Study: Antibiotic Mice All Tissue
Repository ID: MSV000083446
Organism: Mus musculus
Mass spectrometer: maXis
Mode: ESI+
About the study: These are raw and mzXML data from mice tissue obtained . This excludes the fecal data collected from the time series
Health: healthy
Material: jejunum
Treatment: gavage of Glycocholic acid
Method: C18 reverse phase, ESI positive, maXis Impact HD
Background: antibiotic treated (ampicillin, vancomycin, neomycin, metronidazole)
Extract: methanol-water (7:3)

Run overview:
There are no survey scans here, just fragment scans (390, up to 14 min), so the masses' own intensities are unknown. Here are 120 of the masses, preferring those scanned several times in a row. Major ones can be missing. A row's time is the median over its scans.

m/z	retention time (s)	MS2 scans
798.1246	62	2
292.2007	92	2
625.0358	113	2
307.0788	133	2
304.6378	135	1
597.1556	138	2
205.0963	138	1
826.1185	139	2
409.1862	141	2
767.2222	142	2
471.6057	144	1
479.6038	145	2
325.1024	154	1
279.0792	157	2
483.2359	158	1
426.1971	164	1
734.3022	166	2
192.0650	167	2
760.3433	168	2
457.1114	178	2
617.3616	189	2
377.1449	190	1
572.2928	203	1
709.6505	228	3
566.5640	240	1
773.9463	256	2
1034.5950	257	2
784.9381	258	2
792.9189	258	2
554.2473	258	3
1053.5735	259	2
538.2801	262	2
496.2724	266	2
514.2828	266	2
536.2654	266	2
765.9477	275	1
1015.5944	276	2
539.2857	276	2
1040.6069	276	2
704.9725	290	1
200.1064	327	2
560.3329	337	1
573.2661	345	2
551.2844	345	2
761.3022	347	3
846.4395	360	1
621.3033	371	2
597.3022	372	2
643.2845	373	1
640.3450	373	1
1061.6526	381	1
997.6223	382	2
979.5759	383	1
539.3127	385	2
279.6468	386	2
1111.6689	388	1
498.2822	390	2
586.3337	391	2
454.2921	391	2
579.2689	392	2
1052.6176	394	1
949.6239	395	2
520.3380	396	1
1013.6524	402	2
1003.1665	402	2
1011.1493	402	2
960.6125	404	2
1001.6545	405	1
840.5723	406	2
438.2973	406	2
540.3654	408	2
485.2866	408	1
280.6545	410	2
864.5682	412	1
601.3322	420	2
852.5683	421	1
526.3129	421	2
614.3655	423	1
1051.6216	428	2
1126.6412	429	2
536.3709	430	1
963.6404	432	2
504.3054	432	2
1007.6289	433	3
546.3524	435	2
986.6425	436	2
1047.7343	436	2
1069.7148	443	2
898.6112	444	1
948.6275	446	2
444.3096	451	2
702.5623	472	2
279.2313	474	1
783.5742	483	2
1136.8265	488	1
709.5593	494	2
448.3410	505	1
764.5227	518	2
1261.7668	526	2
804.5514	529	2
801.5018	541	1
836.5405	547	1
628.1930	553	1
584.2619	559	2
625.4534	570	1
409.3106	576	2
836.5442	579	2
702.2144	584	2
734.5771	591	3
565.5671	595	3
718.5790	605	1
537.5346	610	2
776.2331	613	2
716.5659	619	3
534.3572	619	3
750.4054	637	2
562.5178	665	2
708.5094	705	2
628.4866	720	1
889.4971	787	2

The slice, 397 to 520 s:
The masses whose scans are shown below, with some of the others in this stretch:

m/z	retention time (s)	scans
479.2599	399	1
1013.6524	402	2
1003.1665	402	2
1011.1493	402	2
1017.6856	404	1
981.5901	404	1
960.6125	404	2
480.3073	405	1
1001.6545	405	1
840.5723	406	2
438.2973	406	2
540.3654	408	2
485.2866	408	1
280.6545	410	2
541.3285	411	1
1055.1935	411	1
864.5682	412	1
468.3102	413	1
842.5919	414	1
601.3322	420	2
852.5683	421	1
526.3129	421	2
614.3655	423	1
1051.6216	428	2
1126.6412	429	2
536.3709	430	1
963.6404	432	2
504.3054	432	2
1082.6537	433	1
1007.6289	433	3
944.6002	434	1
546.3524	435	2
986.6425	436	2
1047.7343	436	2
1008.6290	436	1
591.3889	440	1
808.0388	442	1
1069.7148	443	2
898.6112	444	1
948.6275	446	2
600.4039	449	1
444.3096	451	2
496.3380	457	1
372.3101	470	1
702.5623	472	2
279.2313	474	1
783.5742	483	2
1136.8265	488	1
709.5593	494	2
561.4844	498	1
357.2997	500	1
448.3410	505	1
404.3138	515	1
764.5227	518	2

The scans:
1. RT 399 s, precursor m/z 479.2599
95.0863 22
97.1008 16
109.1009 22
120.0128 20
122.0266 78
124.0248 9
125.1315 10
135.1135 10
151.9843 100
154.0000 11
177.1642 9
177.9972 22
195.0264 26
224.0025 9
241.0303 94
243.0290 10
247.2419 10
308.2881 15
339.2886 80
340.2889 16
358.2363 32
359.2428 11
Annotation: The ion is C22H43N2O5S2+. Confidence 0.99. Likely class: Carboxylic acids and derivatives.
Annotated peaks: 97.1008 C7H13+ | 109.1009 C8H13+ | 122.0266 C3H8NO2S+ | 124.0248 C3H10NS2+ | 125.1315 C9H17+ | 177.1642 C13H21+ | 177.9972 C5H8NO2S2+ | 195.0264 C13H7S+ | 224.0025 C6H10NO4S2+ | 247.2419 C18H31+ | 339.2886 C21H39O3+ (CH4N2O2S2 lost) | 359.2428 C20H39OS2+ (C2H4N2O4 lost)

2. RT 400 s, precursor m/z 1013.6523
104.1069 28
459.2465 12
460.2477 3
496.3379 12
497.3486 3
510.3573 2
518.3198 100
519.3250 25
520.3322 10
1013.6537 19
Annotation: The ion is C48H100N2NaO14P2+. Confidence 0.99. Likely class: Glycerophospholipids.
Annotated peaks: 104.1069 C5H14NO+ | 1013.6537 C48H100N2NaO14P2+ (precursor)

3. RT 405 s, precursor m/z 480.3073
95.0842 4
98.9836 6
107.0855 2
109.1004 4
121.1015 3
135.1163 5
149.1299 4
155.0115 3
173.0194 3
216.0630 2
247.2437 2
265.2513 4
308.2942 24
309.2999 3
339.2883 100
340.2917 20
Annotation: LPE 18:1, C23H46NO7P, [M+H]+; lysophosphatidylethanolamine by its class-specific fragments.
Annotated peaks: 98.9836 H4O4P+ | 135.1163 C10H15+ | 265.2513 C18H33O+ | 308.2942 C20H38NO+ (C3H9O6P lost) | 339.2883 C21H39O3+ (C2H8NO4P lost)

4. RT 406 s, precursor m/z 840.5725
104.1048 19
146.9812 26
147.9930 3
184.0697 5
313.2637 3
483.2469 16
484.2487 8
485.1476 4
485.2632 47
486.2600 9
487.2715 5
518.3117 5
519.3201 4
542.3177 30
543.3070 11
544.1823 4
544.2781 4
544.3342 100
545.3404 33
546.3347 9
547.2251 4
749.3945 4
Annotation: Ion formula probably C46H83NO10P+. Confidence 0.61.
Annotated peaks: 483.2469 C25H40O7P+ | 485.2632 C25H42O7P+ | 486.2600 C24H41NO7P+ | 518.3117 C29H44NO7+ | 543.3070 C28H48O8P+ | 546.3347 C24H53NO10P+

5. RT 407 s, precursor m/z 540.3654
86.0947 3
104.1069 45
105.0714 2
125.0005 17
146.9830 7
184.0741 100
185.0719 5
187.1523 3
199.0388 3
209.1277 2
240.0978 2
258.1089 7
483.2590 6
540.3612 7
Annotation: C26H55NO8P+; most likely C26H54NO8P as [M+H]+. No structure assigned. Confidence 0.90.
Annotated peaks: 104.1069 C5H14NO+ | 146.9830 C4H4O4P+ | 258.1089 C8H21NO6P+ | 540.3612 C26H55NO8P+ (precursor)

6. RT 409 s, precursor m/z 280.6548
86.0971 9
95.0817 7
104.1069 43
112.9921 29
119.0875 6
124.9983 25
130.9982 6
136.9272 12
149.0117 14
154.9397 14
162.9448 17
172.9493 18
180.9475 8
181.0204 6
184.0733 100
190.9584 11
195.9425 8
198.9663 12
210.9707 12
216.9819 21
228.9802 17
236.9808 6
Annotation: Formula: undetermined. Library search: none.

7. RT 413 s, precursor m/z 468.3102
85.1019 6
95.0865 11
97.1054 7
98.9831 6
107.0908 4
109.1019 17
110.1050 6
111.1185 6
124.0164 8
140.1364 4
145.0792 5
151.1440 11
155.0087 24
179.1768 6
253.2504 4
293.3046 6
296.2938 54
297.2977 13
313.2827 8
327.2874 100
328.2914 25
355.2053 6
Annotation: Fragments are those of a lysophosphatidylethanolamine. Mass fits LPE 17:0, C22H46NO7P, as [M+H]+.
Annotated peaks: 85.1019 C6H13+ | 98.9831 H4O4P+ | 124.0164 C2H7NO3P+ | 155.0087 C3H8O5P+ | 253.2504 C17H33O+ | 296.2938 C19H38NO+ (C3H9O6P lost) | 327.2874 C20H39O3+ (C2H8NO4P lost)

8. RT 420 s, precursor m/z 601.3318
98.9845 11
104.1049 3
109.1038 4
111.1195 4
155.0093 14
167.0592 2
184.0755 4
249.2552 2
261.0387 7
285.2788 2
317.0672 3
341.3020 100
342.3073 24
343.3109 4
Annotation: Likely the lipid LPI 18:0 (C27H53O12P, [M+H]+). Confidence 0.76.
Annotated peaks: 98.9845 H4O4P+ | 155.0093 C3H8O5P+ | 261.0387 C13H9O6+ | 341.3020 C21H41O3+

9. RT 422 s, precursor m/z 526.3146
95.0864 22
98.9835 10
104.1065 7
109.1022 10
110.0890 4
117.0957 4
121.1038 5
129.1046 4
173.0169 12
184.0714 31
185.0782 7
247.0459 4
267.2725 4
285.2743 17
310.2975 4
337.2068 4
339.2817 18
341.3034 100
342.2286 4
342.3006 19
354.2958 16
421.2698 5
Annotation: Tentatively the lipid LPS 18:0 (C24H48NO9P, [M+H]+). Confidence 0.57.
Annotated peaks: 98.9835 H4O4P+ | 104.1065 C5H14NO+ | 184.0714 C5H15NO4P+ | 341.3034 C21H41O3+ (C3H8NO6P lost) | 342.3006 C20H40NO3+ (C4H9O6P lost) | 421.2698 C21H42O6P+ (C3H7NO3 lost)

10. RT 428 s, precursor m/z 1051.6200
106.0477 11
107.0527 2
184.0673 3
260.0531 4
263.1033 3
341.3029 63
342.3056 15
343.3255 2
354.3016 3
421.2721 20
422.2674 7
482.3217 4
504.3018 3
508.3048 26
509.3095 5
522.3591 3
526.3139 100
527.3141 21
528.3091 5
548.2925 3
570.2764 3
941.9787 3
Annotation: The ion is C48H97N2O18P2+. Some main peaks are unassigned, so the spectrum may be mixed.

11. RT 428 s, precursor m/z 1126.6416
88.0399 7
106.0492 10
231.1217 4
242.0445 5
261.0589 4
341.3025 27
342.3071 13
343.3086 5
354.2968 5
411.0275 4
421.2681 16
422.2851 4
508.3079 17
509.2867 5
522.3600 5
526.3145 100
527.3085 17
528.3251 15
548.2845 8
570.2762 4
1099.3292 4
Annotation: By mass alone: 106.0492 C3H8NO3+, 88.0399 C3H6NO2+. Formula: undetermined. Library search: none.

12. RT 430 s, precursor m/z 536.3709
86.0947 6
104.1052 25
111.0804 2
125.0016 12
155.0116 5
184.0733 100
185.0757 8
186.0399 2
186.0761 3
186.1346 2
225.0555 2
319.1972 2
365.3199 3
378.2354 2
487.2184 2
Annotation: lysophosphatidylcholine; LPC 19:1; C27H54NO7P; [M+H]+.
Annotated peaks: 184.0733 C5H15NO4P+

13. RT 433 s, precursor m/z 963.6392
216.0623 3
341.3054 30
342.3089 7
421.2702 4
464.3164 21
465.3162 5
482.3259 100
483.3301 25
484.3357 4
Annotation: The ion is C46H97N2O14P2+. Confidence 0.95. Likely class: Glycerophospholipids.

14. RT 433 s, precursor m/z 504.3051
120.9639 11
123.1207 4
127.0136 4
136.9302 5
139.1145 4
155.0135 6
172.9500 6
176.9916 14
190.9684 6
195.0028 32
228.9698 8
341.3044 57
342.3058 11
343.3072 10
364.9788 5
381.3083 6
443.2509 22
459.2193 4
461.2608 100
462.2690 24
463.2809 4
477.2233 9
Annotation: Level 3: C23H48NO7P | [M+Na]+ | LPE 18:0 or isomer.
Annotated peaks: 176.9916 C3H7NaO5P+ | 195.0028 C3H9NaO6P+ | 341.3044 C21H41O3+ (C2H7NNaO4P lost) | 443.2509 C21H41NaO6P+ (C2H7NO lost) | 461.2608 C21H43NaO7P+ (C2H5N lost)

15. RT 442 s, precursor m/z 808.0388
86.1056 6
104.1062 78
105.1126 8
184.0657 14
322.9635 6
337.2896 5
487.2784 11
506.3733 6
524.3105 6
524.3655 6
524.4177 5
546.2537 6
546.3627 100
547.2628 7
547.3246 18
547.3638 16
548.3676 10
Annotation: By mass alone: 105.1126 C3H13N4+, 104.1062 C5H14NO+. Formula: undetermined. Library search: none.

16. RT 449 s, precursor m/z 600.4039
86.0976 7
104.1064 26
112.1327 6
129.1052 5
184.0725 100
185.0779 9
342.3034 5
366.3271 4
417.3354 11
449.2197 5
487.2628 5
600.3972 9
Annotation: lysophosphatidylcholine; LPC 24:4; C32H58NO7P; [M+H]+.
Annotated peaks: 104.1064 C5H14NO+ | 184.0725 C5H15NO4P+ | 417.3354 C27H45O3+ (C5H14NO4P lost) | 600.3972 C32H59NO7P+ (precursor)

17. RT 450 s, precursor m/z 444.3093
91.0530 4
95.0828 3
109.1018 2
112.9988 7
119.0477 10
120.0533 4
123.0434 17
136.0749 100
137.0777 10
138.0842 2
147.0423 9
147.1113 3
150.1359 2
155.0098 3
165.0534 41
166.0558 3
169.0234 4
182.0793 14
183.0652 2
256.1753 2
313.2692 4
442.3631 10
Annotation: FA 18:2 amide of tyrosine, C27H41NO4, [M+H]+ (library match). Class: N-acyl amide.
Annotated peaks: 91.0530 C7H7+ | 119.0477 C8H7O+ | 123.0434 C7H7O2+ | 136.0749 C8H10NO+ | 147.0423 C9H7O2+ | 165.0534 C9H9O3+ | 182.0793 C9H12NO3+

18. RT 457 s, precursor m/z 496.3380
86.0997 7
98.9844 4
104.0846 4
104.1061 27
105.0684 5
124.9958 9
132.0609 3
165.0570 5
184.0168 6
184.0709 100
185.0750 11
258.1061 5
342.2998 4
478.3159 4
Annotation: Lipid: LPC 16:0 (C24H50NO7P, [M+H]+).
Annotated peaks: 104.1061 C5H14NO+ | 105.0684 C8H9+

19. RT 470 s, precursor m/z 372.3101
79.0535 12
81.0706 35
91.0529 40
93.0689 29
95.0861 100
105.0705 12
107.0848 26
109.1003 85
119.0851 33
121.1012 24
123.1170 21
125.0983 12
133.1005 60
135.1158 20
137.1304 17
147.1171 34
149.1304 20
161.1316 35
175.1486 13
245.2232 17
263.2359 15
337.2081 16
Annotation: C21H38O4, [M+NH4]+: MG 18:2 or an isomer (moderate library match). Compound class: monoacylglycerol.
Annotated peaks: 79.0535 C6H7+ | 81.0706 C6H9+ | 91.0529 C7H7+ | 93.0689 C7H9+ | 95.0861 C7H11+ | 105.0705 C8H9+ | 107.0848 C8H11+ | 109.1003 C8H13+ | 119.0851 C9H11+ | 121.1012 C9H13+ | 123.1170 C9H15+ | 133.1005 C10H13+ | 135.1158 C10H15+ | 147.1171 C11H15+ | 161.1316 C12H17+ | 263.2359 C18H31O+

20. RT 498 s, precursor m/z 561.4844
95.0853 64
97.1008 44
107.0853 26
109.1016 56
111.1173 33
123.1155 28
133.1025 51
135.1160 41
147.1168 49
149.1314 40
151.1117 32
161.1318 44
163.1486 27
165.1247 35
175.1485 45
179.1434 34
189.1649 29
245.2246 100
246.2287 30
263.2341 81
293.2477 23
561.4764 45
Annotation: The ion is C36H65O4+. Confidence 1.00. Likely class: Fatty Acyls.
Annotated peaks: 95.0853 C7H11+ | 97.1008 C7H13+ | 107.0853 C8H11+ | 109.1016 C8H13+ | 111.1173 C8H15+ | 123.1155 C9H15+ | 135.1160 C10H15+ | 147.1168 C11H15+ | 149.1314 C11H17+ | 151.1117 C10H15O+ | 161.1318 C12H17+ | 175.1485 C13H19+ | 179.1434 C12H19O+ | 245.2246 C18H29+ | 263.2341 C18H31O+ | 293.2477 C19H33O2+

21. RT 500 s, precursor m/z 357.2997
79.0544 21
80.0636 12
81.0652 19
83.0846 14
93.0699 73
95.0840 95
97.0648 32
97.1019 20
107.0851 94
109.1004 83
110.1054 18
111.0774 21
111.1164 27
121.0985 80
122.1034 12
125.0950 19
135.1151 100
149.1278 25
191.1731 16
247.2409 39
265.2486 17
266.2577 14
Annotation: Tentative: MG 18:1 (C21H40O4, [M+H]+).
Annotated peaks: 83.0846 C6H11+ | 93.0699 C7H9+ | 95.0840 C7H11+ | 97.0648 C6H9O+ | 107.0851 C8H11+ | 109.1004 C8H13+ | 111.1164 C8H15+ | 125.0950 C8H13O+ | 135.1151 C10H15+ | 247.2409 C18H31+

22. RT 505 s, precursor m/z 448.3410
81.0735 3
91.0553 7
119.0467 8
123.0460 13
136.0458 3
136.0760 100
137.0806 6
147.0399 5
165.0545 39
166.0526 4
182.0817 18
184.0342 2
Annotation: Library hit: CCCCCCCCCCCCCCCCCC(=O)NC(Cc1ccc(O)cc1)C(=O)O; C27H45NO4; [M+H]+. Chain isomers are possible.
Annotated peaks: 136.0760 C8H10NO+ | 165.0545 C9H9O3+

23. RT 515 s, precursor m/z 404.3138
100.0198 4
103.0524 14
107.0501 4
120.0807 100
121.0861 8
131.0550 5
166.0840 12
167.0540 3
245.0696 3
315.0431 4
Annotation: Level 2: Phe-C16:0 | C25H41NO3 | [M+H]+ | OC(=O)C(Cc1ccccc1)NC(=O)CCCCCCCCCCCCCCC Could also be FA 16:0 amide of phenylalanine.
Annotated peaks: 120.0807 C8H10N+

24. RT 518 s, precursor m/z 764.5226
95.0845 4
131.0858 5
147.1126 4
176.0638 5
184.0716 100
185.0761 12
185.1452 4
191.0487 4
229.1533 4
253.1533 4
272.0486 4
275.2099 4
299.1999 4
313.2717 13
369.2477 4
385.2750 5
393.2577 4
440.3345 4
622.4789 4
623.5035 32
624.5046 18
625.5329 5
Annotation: The ion is C43H75NO8P+. Confidence 0.99. Likely class: Glycerophospholipids.
Annotated peaks: 95.0845 C7H11+ | 131.0858 C10H11+ | 184.0716 C5H15NO4P+ | 313.2717 C19H37O3+ | 440.3345 C25H46NO5+ | 623.5035 C41H67O4+ (C2H8NO4P lost)

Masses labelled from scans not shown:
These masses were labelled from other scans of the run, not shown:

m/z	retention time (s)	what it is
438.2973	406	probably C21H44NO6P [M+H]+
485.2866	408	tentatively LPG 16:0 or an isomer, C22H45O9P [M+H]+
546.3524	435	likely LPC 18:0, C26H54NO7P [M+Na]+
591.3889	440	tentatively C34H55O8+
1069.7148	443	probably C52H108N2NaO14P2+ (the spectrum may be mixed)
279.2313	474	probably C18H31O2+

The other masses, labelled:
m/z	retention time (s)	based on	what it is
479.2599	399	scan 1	C22H43N2O5S2+
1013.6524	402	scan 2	C48H100N2NaO14P2+
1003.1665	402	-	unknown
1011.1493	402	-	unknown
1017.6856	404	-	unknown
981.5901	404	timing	probably [2M+Na]+ of the molecule that gives 480.3073 (LPE 18:1)
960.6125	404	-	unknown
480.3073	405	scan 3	LPE 18:1, C23H46NO7P [M+H]+
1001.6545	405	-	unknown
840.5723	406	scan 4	tentatively C46H83NO10P+
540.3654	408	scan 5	probably C26H54NO8P [M+H]+
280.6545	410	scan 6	unknown
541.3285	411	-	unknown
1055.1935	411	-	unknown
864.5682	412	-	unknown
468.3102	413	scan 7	LPE 17:0, C22H46NO7P [M+H]+
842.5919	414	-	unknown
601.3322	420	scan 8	likely LPI 18:0, C27H53O12P [M+H]+
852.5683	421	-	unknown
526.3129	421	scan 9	tentatively LPS 18:0, C24H48NO9P [M+H]+
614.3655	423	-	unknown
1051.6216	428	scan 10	probably C48H97N2O18P2+ (the spectrum may be mixed)
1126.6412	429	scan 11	unknown
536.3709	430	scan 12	LPC 19:1, C27H54NO7P [M+H]+
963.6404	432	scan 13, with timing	probably [2M+H]+ of the molecule that gives 504.3054 (tentatively LPE 18:0 or an isomer)
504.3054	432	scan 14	tentatively LPE 18:0 or an isomer, C23H48NO7P [M+Na]+
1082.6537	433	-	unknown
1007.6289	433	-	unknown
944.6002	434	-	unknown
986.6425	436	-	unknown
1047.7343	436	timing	probably [2M+H]+ of the molecule that gives 546.3524 (likely LPC 18:0)
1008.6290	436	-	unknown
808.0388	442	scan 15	unknown
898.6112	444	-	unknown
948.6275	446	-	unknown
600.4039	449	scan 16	LPC 24:4, C32H58NO7P [M+H]+
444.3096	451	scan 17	putatively FA 18:2 amide of tyrosine, C27H41NO4 [M+H]+
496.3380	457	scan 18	LPC 16:0, C24H50NO7P [M+H]+
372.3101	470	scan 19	tentatively MG 18:2 or an isomer, C21H38O4 [M+NH4]+
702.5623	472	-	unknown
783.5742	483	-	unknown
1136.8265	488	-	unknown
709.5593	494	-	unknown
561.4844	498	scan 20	C36H65O4+
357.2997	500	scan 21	tentatively MG 18:1 or an isomer, C21H40O4 [M+H]+
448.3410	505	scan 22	putatively CCCCCCCCCCCCCCCCCC(=O)NC(Cc1ccc(O)cc1)C(=O)O or an isomer, C27H45NO4 [M+H]+
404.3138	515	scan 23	putatively Phe-C16:0 or an isomer, C25H41NO3 [M+H]+
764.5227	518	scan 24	C43H75NO8P+

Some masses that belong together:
- At 405 s, 2 masses probably come from one molecule, LPE 18:1 (C23H46NO7P): 480.3073 [M+H]+ and 981.5901 [2M+Na]+.
- At 432 s, 2 masses probably come from one molecule, tentatively LPE 18:0 or an isomer (C23H48NO7P): 504.3054 [M+Na]+ and 963.6404 [2M+H]+.
- At 435 s, 2 masses probably come from one molecule, likely LPC 18:0 (C26H54NO7P): 546.3524 [M+Na]+ and 1047.7343 [2M+H]+.